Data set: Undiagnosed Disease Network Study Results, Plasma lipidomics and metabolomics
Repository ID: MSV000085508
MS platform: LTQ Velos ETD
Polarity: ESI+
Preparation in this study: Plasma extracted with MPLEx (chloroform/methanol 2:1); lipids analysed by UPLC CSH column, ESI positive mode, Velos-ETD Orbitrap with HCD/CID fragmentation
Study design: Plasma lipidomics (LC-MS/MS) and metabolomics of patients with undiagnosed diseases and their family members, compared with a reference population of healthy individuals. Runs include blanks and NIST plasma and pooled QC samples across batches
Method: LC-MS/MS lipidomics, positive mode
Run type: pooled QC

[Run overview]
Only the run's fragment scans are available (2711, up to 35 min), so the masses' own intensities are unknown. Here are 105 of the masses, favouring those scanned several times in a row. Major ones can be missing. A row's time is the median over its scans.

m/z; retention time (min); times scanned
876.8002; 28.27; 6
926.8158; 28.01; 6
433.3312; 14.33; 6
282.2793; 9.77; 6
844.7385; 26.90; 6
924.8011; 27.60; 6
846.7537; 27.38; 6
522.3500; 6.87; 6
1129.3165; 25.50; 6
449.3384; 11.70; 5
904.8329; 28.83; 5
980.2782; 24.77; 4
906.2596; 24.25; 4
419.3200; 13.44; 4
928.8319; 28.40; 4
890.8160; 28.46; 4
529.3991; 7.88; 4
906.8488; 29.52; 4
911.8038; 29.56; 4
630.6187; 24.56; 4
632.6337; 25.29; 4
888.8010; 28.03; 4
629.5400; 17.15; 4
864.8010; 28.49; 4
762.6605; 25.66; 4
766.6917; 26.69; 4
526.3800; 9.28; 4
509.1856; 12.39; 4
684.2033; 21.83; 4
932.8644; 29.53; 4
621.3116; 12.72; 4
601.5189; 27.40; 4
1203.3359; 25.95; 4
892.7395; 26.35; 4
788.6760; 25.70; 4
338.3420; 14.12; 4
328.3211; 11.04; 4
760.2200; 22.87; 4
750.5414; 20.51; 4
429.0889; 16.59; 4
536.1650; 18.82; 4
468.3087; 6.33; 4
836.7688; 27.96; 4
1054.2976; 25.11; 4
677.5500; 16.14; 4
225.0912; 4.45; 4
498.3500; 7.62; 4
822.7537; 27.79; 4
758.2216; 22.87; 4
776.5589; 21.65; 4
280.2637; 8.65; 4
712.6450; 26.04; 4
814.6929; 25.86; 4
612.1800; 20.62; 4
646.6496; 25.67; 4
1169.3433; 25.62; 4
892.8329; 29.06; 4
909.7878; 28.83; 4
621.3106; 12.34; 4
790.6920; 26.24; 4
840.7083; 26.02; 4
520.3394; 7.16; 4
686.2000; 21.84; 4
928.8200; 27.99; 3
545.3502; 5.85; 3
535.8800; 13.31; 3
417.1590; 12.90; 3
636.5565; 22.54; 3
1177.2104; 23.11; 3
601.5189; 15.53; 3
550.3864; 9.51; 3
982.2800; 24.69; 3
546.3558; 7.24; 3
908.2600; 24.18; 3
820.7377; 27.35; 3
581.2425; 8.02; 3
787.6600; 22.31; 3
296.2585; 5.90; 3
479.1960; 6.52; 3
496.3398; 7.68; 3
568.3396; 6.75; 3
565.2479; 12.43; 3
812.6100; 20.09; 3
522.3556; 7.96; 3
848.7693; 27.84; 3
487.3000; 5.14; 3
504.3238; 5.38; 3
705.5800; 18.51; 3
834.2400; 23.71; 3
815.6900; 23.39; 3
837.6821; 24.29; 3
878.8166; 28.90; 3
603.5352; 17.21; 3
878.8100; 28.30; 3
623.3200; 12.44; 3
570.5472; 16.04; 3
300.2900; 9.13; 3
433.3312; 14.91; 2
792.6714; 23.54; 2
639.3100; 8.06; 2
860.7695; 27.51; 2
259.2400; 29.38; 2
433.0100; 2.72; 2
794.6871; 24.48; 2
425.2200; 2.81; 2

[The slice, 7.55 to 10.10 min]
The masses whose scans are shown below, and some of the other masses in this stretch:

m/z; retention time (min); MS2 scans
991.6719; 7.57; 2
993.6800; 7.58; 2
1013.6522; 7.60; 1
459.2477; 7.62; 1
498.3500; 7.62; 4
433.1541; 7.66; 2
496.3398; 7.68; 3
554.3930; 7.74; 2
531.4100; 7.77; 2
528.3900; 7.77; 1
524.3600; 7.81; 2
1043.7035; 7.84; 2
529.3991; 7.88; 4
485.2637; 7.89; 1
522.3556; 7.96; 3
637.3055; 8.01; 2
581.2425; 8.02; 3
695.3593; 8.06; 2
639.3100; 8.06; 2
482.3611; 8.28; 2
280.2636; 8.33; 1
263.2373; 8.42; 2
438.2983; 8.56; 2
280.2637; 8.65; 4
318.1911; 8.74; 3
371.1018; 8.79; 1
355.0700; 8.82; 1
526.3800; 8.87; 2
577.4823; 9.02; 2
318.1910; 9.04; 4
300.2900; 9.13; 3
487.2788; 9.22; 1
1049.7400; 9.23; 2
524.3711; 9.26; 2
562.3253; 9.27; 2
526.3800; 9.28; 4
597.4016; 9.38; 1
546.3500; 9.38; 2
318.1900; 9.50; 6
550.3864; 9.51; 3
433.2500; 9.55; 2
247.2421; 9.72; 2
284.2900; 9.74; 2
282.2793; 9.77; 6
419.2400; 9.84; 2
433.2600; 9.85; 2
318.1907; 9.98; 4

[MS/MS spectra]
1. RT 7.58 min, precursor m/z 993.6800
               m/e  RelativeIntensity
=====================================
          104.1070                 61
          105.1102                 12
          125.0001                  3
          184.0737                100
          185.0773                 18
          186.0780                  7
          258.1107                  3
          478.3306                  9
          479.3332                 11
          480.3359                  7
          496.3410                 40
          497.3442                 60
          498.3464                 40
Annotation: Ion formula probably C48H101N2O14P2+. The selected precursor is its M+2 isotope peak.

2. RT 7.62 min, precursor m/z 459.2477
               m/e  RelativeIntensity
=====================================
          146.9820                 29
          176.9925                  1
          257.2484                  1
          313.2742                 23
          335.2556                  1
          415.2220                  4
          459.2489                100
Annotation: Tentatively C=COP(=O)(O)OCC(O)COC(=O)CCCCCCCCCCCCCCC or a related isomer (C21H41O7P, [M+Na]+). Class: Glycerophospholipids.
Ranked candidates for C21H41O7P [M+Na]+: C=COP(=O)(O)OCC(O)COC(=O)CCCCCCCCCCCCCCC, p=0.25 | CCCCCCCCCCCCCCCC(=O)OCC(O)COP1(=O)OCCO1 (in silico), p=0.10 | other, p=0.65
Fragment ions: 459.2489: precursor | 415.2220: C19H37NaO6P+ | 313.2742: C19H37O3+ | 146.9820: C2H5NaO4P+

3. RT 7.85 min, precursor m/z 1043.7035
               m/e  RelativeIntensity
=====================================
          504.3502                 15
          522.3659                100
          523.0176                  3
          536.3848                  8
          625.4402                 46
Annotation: The ion is C52H105N2O14P2+. A better scan would help confirm this. Some main peaks are unassigned, so the spectrum may be mixed.

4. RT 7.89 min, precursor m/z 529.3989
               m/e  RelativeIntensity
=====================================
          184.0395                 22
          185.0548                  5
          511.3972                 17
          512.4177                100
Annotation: Ion formula probably C32H53N2O4+. A better scan would help confirm this. Some main peaks are unassigned, so the spectrum may be mixed.

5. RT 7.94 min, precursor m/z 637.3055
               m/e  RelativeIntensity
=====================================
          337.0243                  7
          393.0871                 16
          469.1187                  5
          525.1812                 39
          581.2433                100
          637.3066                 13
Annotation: Ion formula probably C33H51O8P2+. Another ion of the same compound would help confirm this.
Fragment ions: 637.3066: precursor | 581.2433: C29H43O8P2+ | 525.1812: C25H35O8P2+ | 469.1187: C21H27O8P2+ | 393.0871: C15H23O8P2+ | 337.0243: C11H15O8P2+

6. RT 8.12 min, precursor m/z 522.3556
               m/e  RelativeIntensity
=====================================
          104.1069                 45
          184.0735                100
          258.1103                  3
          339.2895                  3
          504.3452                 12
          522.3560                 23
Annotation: LPC 18:1, C26H52NO7P, [M+H]+; lysophosphatidylcholine by its class-specific fragments.
Fragment ions: 522.3560: precursor | 504.3452: C26H51NO6P+ | 184.0735: C5H15NO4P+ | 104.1069: C5H14NO+

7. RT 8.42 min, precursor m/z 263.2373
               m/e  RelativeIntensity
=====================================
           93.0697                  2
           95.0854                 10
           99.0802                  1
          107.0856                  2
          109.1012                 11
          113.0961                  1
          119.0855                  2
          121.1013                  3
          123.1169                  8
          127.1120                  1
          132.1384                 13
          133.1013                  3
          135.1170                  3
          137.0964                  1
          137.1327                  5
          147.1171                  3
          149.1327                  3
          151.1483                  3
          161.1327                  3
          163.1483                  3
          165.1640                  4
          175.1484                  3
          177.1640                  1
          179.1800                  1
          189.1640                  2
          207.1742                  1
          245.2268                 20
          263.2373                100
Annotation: The ion is C18H31O+.
Fragment ions: 263.2373: precursor | 245.2268: C18H29+ | 207.1742: C14H23O+ | 189.1640: C14H21+ | 179.1800: C13H23+ | 177.1640: C13H21+ | 175.1484: C13H19+ | 165.1640: C12H21+ | 163.1483: C12H19+ | 161.1327: C12H17+ | 151.1483: C11H19+ | 149.1327: C11H17+ | 147.1171: C11H15+ | 137.1327: C10H17+ | 137.0964: C9H13O+ | 135.1170: C10H15+ | 133.1013: C10H13+ | 127.1120: C8H15O+ | 123.1169: C9H15+ | 121.1013: C9H13+ | 119.0855: C9H11+ | 113.0961: C7H13O+ | 109.1012: C8H13+ | 107.0856: C8H11+ | 99.0802: C6H11O+ | 95.0854: C7H11+ | 93.0697: C7H9+

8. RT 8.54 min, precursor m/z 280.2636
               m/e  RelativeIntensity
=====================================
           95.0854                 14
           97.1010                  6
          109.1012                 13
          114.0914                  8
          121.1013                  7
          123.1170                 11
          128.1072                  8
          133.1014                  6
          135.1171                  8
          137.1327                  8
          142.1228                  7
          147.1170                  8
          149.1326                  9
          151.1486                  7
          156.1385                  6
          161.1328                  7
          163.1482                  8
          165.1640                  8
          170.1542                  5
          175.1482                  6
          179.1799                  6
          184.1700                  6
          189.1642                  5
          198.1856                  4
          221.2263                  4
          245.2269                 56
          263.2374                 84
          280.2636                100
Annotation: The ion is C18H34NO+. Class: Fatty Acyls.
Fragment ions: 280.2636: precursor | 263.2374: C18H31O+ | 245.2269: C18H29+ | 221.2263: C16H29+ | 198.1856: C12H24NO+ | 184.1700: C11H22NO+ | 179.1799: C13H23+ | 170.1542: C10H20NO+ | 165.1640: C12H21+ | 163.1482: C12H19+ | 156.1385: C9H18NO+ | 151.1486: C11H19+ | 149.1326: C11H17+ | 147.1170: C11H15+ | 142.1228: C8H16NO+ | 137.1327: C10H17+ | 135.1171: C10H15+ | 133.1014: C10H13+ | 128.1072: C7H14NO+ | 123.1170: C9H15+ | 121.1013: C9H13+ | 114.0914: C6H12NO+ | 109.1012: C8H13+ | 97.1010: C7H13+ | 95.0854: C7H11+

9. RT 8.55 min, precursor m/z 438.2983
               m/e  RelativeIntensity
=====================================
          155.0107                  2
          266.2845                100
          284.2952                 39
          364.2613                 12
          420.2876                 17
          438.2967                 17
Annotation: [M+H]+ of LPE O-16:1, C21H44NO6P; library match, given at the level the spectrum supports.
Fragment ions: 438.2967: precursor | 420.2876: C21H43NO5P+ | 364.2613: C18H39NO4P+ | 284.2952: C18H38NO+ | 266.2845: C18H36N+ | 155.0107: C3H8O5P+

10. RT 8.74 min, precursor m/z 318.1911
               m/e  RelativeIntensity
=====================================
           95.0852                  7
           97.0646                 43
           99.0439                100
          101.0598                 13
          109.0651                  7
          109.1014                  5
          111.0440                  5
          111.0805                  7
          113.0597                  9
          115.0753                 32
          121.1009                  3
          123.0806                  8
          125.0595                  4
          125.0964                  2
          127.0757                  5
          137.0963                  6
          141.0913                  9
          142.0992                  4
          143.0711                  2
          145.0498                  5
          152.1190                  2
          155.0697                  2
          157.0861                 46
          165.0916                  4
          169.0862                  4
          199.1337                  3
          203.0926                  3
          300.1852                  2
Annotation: C15H28NO6+; most likely C15H24O6 as [M+NH4]+. No structure assigned.
Fragment ions: 169.0862: C9H13O3+ | 157.0861: C8H13O3+ | 145.0498: C6H9O4+ | 141.0913: C8H13O2+ | 137.0963: C9H13O+ | 127.0757: C7H11O2+ | 123.0806: C8H11O+ | 115.0753: C6H11O2+ | 113.0597: C6H9O2+ | 111.0805: C7H11O+ | 111.0440: C6H7O2+ | 109.1014: C8H13+ | 109.0651: C7H9O+ | 101.0598: C5H9O2+ | 99.0439: C5H7O2+ | 97.0646: C6H9O+ | 95.0852: C7H11+

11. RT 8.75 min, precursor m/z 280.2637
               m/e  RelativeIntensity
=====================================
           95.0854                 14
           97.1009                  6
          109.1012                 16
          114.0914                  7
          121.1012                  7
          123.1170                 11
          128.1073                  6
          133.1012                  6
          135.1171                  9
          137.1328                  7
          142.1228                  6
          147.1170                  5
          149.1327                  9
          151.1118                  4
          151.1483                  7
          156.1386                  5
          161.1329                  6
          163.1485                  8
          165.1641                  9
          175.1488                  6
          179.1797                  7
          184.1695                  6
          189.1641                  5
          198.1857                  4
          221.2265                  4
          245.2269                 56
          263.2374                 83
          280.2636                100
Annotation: The ion is C18H34NO+.
Fragment ions: 280.2636: precursor | 263.2374: C18H31O+ | 245.2269: C18H29+ | 221.2265: C16H29+ | 198.1857: C12H24NO+ | 184.1695: C11H22NO+ | 179.1797: C13H23+ | 165.1641: C12H21+ | 163.1485: C12H19+ | 156.1386: C9H18NO+ | 151.1483: C11H19+ | 151.1118: C10H15O+ | 149.1327: C11H17+ | 147.1170: C11H15+ | 142.1228: C8H16NO+ | 137.1328: C10H17+ | 135.1171: C10H15+ | 133.1012: C10H13+ | 128.1073: C7H14NO+ | 123.1170: C9H15+ | 121.1012: C9H13+ | 114.0914: C6H12NO+ | 109.1012: C8H13+ | 97.1009: C7H13+ | 95.0854: C7H11+

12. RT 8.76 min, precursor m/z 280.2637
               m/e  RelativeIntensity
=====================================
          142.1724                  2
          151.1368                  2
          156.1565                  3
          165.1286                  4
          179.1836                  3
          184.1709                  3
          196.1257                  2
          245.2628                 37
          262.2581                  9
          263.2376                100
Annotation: The ion is C18H34NO+.
Fragment ions: 263.2376: C18H31O+

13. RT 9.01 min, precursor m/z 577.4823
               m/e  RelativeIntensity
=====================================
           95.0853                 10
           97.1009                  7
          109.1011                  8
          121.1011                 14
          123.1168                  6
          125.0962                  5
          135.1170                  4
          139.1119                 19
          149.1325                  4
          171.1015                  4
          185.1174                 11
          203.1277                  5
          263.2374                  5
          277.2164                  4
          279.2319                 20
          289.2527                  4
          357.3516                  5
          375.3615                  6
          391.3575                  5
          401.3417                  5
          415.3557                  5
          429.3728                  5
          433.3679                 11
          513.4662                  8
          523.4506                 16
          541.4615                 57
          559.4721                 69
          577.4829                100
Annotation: The ion is C36H65O5+.
Fragment ions: 577.4829: precursor | 559.4721: C36H63O4+ | 541.4615: C36H61O3+ | 523.4506: C36H59O2+ | 513.4662: C35H61O2+ | 433.3679: C28H49O3+ | 429.3728: C29H49O2+ | 415.3557: C28H47O2+ | 401.3417: C27H45O2+ | 391.3575: C26H47O2+ | 375.3615: C26H47O+ | 357.3516: C26H45+ | 289.2527: C20H33O+ | 279.2319: C18H31O2+ | 277.2164: C18H29O2+ | 263.2374: C18H31O+ | 203.1277: C10H19O4+ | 185.1174: C10H17O3+ | 171.1015: C9H15O3+ | 149.1325: C11H17+ | 139.1119: C9H15O+ | 135.1170: C10H15+ | 125.0962: C8H13O+ | 123.1168: C9H15+ | 121.1011: C9H13+ | 109.1011: C8H13+ | 97.1009: C7H13+ | 95.0853: C7H11+

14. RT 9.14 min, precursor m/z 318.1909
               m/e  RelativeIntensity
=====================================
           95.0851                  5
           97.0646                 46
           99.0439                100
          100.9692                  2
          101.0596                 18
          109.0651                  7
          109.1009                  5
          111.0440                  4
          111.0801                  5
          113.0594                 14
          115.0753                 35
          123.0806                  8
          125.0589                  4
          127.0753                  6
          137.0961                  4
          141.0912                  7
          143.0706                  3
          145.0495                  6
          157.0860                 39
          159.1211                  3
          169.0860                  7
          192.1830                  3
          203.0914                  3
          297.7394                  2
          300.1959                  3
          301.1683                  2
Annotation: The ion is C15H28NO6+.
Fragment ions: 169.0860: C9H13O3+ | 157.0860: C8H13O3+ | 145.0495: C6H9O4+ | 141.0912: C8H13O2+ | 137.0961: C9H13O+ | 127.0753: C7H11O2+ | 125.0589: C7H9O2+ | 123.0806: C8H11O+ | 115.0753: C6H11O2+ | 113.0594: C6H9O2+ | 111.0801: C7H11O+ | 111.0440: C6H7O2+ | 109.1009: C8H13+ | 109.0651: C7H9O+ | 101.0596: C5H9O2+ | 99.0439: C5H7O2+ | 97.0646: C6H9O+ | 95.0851: C7H11+

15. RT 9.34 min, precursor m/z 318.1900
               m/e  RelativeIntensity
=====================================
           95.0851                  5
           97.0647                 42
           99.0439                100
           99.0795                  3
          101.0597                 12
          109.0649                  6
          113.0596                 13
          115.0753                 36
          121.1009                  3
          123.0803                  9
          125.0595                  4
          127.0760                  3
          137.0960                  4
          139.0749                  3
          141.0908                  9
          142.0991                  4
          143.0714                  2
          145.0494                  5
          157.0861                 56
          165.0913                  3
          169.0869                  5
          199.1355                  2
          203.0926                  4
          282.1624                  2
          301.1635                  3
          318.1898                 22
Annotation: C15H28NO6+; most likely C15H24O6 as [M+NH4]+. No structure assigned.
Fragment ions: 318.1898: precursor | 169.0869: C9H13O3+ | 157.0861: C8H13O3+ | 145.0494: C6H9O4+ | 141.0908: C8H13O2+ | 125.0595: C7H9O2+ | 123.0803: C8H11O+ | 115.0753: C6H11O2+ | 113.0596: C6H9O2+ | 109.0649: C7H9O+ | 101.0597: C5H9O2+ | 99.0439: C5H7O2+ | 97.0647: C6H9O+ | 95.0851: C7H11+

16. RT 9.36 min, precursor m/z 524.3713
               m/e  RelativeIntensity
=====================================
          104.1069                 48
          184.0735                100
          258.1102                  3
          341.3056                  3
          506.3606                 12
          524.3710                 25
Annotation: [M+H]+ of LPC 18:0, C26H54NO7P (rule-based lipid annotation).
Fragment ions: 524.3710: precursor | 506.3606: C26H53NO6P+ | 184.0735: C5H15NO4P+ | 104.1069: C5H14NO+

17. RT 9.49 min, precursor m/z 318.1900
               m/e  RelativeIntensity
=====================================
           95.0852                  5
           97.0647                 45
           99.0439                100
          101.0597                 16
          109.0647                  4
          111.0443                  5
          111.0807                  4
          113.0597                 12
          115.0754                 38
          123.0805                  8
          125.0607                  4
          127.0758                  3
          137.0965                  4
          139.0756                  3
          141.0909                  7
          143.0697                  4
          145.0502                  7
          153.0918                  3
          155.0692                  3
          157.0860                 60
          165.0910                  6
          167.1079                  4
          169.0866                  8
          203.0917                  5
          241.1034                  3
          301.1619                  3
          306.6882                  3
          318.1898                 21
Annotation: C15H28NO6+; most likely C15H24O6 as [M+NH4]+. No structure assigned.
Fragment ions: 318.1898: precursor | 203.0917: C9H15O5+ | 169.0866: C9H13O3+ | 165.0910: C10H13O2+ | 157.0860: C8H13O3+ | 145.0502: C6H9O4+ | 141.0909: C8H13O2+ | 125.0607: C7H9O2+ | 123.0805: C8H11O+ | 115.0754: C6H11O2+ | 113.0597: C6H9O2+ | 111.0443: C6H7O2+ | 109.0647: C7H9O+ | 101.0597: C5H9O2+ | 99.0439: C5H7O2+ | 97.0647: C6H9O+ | 95.0852: C7H11+

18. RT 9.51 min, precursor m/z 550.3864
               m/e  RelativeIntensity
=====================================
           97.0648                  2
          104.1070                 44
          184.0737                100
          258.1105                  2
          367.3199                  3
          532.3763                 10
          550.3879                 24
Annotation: Fragments are those of a lysophosphatidylcholine. Mass fits LPC 20:1, C28H56NO7P, as [M+H]+.
Fragment ions: 550.3879: precursor | 532.3763: C28H55NO6P+ | 184.0737: C5H15NO4P+ | 104.1070: C5H14NO+

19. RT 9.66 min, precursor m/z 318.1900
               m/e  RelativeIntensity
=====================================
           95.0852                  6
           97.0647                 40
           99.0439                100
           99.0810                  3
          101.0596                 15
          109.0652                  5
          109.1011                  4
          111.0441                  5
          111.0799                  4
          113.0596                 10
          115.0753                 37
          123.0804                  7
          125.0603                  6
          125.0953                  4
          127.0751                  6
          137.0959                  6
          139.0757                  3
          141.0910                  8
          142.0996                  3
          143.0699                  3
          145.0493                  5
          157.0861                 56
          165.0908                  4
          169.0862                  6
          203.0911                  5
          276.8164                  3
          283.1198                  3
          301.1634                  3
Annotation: C15H28NO6+; most likely C15H24O6 as [M+NH4]+. No structure assigned.
Fragment ions: 203.0911: C9H15O5+ | 169.0862: C9H13O3+ | 165.0908: C10H13O2+ | 157.0861: C8H13O3+ | 145.0493: C6H9O4+ | 141.0910: C8H13O2+ | 137.0959: C9H13O+ | 127.0751: C7H11O2+ | 125.0603: C7H9O2+ | 123.0804: C8H11O+ | 115.0753: C6H11O2+ | 113.0596: C6H9O2+ | 111.0799: C7H11O+ | 111.0441: C6H7O2+ | 109.0652: C7H9O+ | 101.0596: C5H9O2+ | 99.0439: C5H7O2+ | 97.0647: C6H9O+ | 95.0852: C7H11+

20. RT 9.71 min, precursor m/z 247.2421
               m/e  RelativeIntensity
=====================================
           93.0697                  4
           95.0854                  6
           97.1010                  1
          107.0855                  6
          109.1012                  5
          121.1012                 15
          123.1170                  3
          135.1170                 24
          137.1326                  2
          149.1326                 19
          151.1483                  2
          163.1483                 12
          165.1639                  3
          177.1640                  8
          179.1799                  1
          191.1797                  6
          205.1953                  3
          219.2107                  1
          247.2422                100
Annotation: The ion is C18H31+. Possibly formed in the source.
Fragment ions: 247.2422: precursor | 205.1953: C15H25+ | 191.1797: C14H23+ | 179.1799: C13H23+ | 177.1640: C13H21+ | 165.1639: C12H21+ | 163.1483: C12H19+ | 151.1483: C11H19+ | 149.1326: C11H17+ | 137.1326: C10H17+ | 135.1170: C10H15+ | 123.1170: C9H15+ | 121.1012: C9H13+ | 109.1012: C8H13+ | 107.0855: C8H11+ | 97.1010: C7H13+ | 95.0854: C7H11+ | 93.0697: C7H9+

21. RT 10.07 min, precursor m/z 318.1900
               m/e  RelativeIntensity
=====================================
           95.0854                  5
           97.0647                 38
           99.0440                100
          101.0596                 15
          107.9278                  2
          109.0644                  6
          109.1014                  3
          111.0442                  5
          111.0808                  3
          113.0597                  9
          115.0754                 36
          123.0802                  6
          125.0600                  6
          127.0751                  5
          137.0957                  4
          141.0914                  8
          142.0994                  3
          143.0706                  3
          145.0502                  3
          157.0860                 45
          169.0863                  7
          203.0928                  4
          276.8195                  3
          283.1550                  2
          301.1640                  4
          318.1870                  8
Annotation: C15H28NO6+; most likely C15H24O6 as [M+NH4]+. No structure assigned.
Fragment ions: 169.0863: C9H13O3+ | 157.0860: C8H13O3+ | 141.0914: C8H13O2+ | 137.0957: C9H13O+ | 127.0751: C7H11O2+ | 125.0600: C7H9O2+ | 123.0802: C8H11O+ | 115.0754: C6H11O2+ | 113.0597: C6H9O2+ | 111.0442: C6H7O2+ | 109.0644: C7H9O+ | 101.0596: C5H9O2+ | 99.0440: C5H7O2+ | 97.0647: C6H9O+ | 95.0854: C7H11+

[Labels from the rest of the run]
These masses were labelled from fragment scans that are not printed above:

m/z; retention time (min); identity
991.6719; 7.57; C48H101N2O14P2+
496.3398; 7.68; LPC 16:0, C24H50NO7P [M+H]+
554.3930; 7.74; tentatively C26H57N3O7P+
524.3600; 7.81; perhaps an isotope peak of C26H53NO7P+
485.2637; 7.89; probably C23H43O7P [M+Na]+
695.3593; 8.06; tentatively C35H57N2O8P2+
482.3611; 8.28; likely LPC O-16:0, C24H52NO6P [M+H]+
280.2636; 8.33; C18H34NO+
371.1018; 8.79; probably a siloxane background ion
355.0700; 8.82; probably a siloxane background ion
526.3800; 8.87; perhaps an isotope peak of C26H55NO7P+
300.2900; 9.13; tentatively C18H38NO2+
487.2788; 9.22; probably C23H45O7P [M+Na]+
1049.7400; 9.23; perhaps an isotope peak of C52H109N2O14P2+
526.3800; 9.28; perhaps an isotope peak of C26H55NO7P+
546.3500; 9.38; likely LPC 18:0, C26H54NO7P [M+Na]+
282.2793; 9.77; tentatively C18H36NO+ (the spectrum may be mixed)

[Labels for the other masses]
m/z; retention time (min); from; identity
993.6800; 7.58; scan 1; perhaps an isotope peak of C48H101N2O14P2+
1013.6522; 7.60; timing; probably [2M+Na]+ of the molecule that gives 496.3398 (LPC 16:0)
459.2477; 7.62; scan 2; tentatively C=COP(=O)(O)OCC(O)COC(=O)CCCCCCCCCCCCCCC or an isomer, C21H41O7P [M+Na]+
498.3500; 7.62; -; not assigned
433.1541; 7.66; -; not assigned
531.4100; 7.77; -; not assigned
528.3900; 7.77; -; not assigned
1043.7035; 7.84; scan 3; probably C52H105N2O14P2+ (the spectrum may be mixed)
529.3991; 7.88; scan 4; tentatively C32H53N2O4+ (the spectrum may be mixed)
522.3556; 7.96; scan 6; LPC 18:1, C26H52NO7P [M+H]+
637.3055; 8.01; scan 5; tentatively C33H51O8P2+
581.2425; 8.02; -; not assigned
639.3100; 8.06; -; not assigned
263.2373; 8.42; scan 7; C18H31O+
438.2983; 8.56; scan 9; putatively LPE O-16:1, C21H44NO6P [M+H]+
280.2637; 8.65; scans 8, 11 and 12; C18H34NO+
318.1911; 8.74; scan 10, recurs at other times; probably C15H24O6 [M+NH4]+ (perhaps background, or a peak's tail)
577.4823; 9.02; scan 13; C36H65O5+
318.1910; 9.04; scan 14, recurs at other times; C15H28NO6+ (perhaps background, or a peak's tail)
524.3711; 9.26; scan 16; LPC 18:0, C26H54NO7P [M+H]+
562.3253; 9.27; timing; probably [M+K]+ of the molecule that gives 524.3711 (LPC 18:0)
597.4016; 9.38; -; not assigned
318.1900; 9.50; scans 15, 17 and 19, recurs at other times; probably C15H24O6 [M+NH4]+ (perhaps background, or a peak's tail)
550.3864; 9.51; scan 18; LPC 20:1, C28H56NO7P [M+H]+
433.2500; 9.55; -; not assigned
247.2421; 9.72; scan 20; C18H31+
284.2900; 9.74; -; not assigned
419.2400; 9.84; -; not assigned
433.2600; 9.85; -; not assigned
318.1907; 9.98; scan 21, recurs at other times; probably C15H24O6 [M+NH4]+ (perhaps background, or a peak's tail)

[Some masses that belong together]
- At 7.68 min, 2 masses probably come from one molecule, LPC 16:0 (C24H50NO7P): 496.3398 [M+H]+ and 1013.6522 [2M+Na]+.
- At 9.26 min, 2 masses probably come from one molecule, LPC 18:0 (C26H54NO7P): 524.3711 [M+H]+ and 562.3253 [M+K]+.